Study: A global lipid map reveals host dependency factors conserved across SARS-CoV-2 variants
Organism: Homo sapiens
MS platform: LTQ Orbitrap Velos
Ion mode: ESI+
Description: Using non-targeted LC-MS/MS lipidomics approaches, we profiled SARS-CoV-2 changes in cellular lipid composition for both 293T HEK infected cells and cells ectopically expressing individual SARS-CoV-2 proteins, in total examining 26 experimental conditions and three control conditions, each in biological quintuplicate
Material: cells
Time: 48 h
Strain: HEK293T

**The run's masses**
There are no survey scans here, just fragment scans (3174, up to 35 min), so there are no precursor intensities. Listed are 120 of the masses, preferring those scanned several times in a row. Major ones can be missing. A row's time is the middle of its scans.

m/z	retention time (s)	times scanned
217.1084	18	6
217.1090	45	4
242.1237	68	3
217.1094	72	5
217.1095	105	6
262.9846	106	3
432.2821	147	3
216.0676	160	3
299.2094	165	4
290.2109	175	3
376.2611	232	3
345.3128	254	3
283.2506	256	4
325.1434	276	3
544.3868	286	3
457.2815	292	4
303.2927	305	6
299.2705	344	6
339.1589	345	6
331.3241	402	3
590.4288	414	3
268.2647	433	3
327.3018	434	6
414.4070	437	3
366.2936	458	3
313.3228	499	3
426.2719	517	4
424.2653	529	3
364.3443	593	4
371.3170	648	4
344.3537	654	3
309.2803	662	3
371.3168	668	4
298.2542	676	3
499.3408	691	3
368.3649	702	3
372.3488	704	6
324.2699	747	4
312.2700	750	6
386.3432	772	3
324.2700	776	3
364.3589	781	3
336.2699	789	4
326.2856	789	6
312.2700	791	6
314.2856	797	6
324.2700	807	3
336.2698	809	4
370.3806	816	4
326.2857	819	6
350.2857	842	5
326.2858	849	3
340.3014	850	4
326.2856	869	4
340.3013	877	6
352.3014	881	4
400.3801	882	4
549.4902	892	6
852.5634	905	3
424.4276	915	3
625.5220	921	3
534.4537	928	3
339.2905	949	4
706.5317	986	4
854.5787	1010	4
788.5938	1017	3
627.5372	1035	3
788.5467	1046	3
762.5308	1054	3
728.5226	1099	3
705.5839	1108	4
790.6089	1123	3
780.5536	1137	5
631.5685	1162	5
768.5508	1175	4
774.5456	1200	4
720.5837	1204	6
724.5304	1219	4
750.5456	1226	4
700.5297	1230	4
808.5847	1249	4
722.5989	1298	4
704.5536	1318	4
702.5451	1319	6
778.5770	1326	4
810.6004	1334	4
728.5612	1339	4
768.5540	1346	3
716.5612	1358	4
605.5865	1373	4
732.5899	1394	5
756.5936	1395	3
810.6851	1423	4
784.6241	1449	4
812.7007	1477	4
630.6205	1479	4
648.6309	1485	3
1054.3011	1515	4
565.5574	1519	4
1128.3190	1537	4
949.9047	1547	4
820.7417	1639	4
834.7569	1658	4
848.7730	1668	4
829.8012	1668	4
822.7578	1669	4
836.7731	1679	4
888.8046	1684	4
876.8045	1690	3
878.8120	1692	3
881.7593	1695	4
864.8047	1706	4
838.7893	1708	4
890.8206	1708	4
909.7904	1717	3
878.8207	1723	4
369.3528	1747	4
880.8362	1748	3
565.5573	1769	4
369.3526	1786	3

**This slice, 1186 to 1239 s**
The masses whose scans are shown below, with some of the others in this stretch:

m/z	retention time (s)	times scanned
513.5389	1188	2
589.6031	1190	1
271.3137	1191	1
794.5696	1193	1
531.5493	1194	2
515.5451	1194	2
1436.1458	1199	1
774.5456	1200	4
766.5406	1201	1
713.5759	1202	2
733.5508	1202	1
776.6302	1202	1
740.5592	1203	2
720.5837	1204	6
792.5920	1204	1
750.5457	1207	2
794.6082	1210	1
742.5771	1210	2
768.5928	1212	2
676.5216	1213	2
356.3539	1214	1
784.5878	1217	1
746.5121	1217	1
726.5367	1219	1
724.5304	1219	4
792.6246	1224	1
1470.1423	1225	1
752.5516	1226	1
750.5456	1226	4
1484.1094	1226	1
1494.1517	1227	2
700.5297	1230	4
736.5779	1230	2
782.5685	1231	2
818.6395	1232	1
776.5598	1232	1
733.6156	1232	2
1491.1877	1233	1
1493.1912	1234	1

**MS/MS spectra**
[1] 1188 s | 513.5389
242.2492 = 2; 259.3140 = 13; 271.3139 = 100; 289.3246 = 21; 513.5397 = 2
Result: Likely inorganic or metal-containing ion. A better scan would help confirm this.

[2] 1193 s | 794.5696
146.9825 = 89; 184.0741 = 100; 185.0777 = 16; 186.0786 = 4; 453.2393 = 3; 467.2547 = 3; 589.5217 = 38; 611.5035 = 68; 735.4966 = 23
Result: Ion formula probably C43H82NNaO8P+. Likely class: Glycerophospholipids.
Peak assignments: 735.4966: C40H73NaO8P+ loss of C3H9N | 589.5217: C38H69O4+ | 146.9825: C2H5NaO4P+

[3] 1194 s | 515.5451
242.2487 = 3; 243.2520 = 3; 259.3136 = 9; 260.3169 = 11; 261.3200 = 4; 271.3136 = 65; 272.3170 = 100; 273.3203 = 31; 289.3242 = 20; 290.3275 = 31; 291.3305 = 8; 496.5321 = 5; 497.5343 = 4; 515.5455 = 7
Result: Likely inorganic or metal-containing ion. A better scan would help confirm this.

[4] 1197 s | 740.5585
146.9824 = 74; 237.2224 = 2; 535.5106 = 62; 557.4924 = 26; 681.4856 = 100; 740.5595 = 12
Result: Tentatively the lipid PC O-32:1 (C40H80NO7P, [M+Na]+).
Peak assignments: 740.5595: C40H80NNaO7P+ precursor | 681.4856: C37H71NaO7P+ loss of C3H9N | 557.4924: C35H66NaO3+ loss of C5H14NO4P | 535.5106: C35H67O3+ | 146.9824: C2H5NaO4P+

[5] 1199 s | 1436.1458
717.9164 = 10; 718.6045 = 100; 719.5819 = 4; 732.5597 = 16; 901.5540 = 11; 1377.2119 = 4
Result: Ion formula probably C80H161N2O14P2+. This ion alone may not settle the call. Much of the strong signal is not assigned to this ion.

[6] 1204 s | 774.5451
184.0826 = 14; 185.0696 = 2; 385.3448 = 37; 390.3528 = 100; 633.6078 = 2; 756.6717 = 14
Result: Composition C45H77NO7P+; not identified further. A better scan would help confirm this.

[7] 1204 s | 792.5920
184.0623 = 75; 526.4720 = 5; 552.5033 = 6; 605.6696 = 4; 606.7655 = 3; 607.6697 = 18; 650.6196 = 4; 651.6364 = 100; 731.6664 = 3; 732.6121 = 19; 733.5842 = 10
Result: Ion formula probably C46H83NO7P+. A better scan would help confirm this.

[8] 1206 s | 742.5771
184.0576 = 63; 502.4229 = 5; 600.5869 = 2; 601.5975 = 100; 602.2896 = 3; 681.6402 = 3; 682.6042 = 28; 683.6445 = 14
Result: Ion formula probably C42H81NO7P+. A better scan would help confirm this.

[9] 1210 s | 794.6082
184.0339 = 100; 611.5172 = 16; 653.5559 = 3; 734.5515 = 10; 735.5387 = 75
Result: Ion formula probably C46H85NO7P+. A better scan would help confirm this. Much of the strong signal is not assigned to this ion.

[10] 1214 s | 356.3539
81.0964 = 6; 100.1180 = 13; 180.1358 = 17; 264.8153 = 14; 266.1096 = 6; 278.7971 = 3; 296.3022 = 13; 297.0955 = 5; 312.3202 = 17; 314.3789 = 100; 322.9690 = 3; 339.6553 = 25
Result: Ion formula probably C22H46NO2+. Much of the strong signal is not assigned to this ion.

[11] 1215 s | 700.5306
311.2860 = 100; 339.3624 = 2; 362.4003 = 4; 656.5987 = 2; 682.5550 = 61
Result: Ion formula probably C39H75NO7P+.

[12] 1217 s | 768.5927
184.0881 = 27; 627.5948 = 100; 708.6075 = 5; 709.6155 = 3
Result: Ion formula probably C44H83NO7P+.

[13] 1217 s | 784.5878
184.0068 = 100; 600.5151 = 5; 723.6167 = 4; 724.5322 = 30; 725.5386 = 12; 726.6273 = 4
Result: Ion formula probably C44H83NO8P+. A better scan would help confirm this.

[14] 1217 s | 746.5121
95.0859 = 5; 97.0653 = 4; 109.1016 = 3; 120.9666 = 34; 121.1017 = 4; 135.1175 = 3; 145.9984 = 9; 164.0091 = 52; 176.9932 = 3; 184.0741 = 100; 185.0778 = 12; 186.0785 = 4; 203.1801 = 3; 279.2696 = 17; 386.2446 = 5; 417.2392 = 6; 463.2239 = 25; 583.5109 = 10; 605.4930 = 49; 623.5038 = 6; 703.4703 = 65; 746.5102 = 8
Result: Ion formula probably C41H74NNaO7P+. Likely class: Glycerophospholipids.
Peak assignments: 746.5102: C41H74NNaO7P+ precursor | 703.4703: C39H69NaO7P+ loss of C2H5N | 583.5109: C39H67O3+ loss of C2H7NNaO4P | 463.2239: C23H37NaO6P+ | 417.2392: C19H39NaO6P+ | 386.2446: C18H38NNaO4P+ | 279.2696: C19H35O+ | 164.0091: C2H8NNaO4P+ | 145.9984: C2H6NNaO3P+ | 121.1017: C9H13+ | 95.0859: C7H11+

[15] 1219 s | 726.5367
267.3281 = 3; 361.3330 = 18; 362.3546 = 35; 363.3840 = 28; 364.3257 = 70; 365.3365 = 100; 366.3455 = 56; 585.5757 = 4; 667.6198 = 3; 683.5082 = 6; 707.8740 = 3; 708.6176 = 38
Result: Ion formula probably C41H75NO7P+. What was isolated is the M+2 isotope of that ion.

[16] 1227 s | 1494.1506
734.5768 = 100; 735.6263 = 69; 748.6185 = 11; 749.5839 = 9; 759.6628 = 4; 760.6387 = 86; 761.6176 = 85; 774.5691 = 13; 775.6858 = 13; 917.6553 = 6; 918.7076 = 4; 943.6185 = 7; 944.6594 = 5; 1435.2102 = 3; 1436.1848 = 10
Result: Ion formula probably C80H164N2NaO16P2+. This ion alone may not settle the call. Much of the strong signal is not assigned to this ion.

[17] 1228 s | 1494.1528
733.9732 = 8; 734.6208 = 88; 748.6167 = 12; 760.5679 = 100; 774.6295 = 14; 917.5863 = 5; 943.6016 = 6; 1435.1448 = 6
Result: Ion formula probably C80H164N2NaO16P2+. This ion alone may not settle the call. Much of the strong signal is not assigned to this ion.

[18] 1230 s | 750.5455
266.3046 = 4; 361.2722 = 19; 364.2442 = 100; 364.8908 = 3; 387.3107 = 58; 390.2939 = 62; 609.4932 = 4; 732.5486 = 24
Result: Composition C43H77NO7P+; not identified further. A better scan would help confirm this.

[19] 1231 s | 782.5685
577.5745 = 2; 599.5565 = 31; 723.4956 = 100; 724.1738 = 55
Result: Likely the lipid PC O-34:2;O (C42H82NO8P, [M+Na]+).
Peak assignments: 723.4956: C39H73NaO8P+ loss of C3H9N | 599.5565: C37H76O3P+ loss of C5H6NNaO5

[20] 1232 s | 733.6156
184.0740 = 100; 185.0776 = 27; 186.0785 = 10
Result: Composition C41H84N2O6P+; not identified further. Likely class: Sphingolipids. What was isolated is the M+2 isotope of that ion.

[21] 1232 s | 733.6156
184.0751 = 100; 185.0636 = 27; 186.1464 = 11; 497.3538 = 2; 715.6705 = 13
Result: Ion formula probably C41H84N2O6P+. What was isolated is the M+2 isotope of that ion.

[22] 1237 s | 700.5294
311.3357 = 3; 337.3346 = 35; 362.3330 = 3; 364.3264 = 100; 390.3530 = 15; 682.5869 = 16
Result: Likely the lipid PE 34:1 (C39H76NO8P, [M+H-H2O]+).

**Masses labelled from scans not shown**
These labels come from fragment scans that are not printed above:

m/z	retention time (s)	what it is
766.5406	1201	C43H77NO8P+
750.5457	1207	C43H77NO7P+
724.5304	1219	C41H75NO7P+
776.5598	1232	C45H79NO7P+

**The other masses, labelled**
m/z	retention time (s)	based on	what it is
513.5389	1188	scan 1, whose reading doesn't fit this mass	unknown
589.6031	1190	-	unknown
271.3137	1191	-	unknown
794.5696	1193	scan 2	tentatively C43H82NNaO8P+
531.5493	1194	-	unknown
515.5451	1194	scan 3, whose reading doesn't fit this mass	unknown
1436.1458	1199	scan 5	tentatively C80H161N2O14P2+ (the spectrum may be mixed)
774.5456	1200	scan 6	probably C45H77NO7P+
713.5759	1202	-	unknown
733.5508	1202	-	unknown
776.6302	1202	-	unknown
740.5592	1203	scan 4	tentatively PC O-32:1, C40H80NO7P [M+Na]+
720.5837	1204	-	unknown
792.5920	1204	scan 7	tentatively C46H83NO7P+
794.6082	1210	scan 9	tentatively C46H85NO7P+ (the spectrum may be mixed)
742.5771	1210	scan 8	tentatively C42H81NO7P+
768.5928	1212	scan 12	tentatively C44H83NO7P+
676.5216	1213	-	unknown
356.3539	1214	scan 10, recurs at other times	tentatively C22H46NO2+ (the spectrum may be mixed) (perhaps background, or a peak's tail)
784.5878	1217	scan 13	tentatively C44H83NO8P+
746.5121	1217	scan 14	tentatively C41H74NNaO7P+
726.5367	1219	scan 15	perhaps an isotope peak of C41H75NO7P+
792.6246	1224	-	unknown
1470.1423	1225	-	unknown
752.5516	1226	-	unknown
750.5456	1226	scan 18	probably C43H77NO7P+
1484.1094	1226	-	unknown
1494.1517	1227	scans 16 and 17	tentatively C80H164N2NaO16P2+ (the spectrum may be mixed)
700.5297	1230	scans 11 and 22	likely PE 34:1, C39H76NO8P [M+H-H2O]+
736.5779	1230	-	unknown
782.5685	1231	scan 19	likely PC O-34:2;O, C42H82NO8P [M+Na]+
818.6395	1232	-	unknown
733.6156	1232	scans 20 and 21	perhaps an isotope peak of C41H84N2O6P+
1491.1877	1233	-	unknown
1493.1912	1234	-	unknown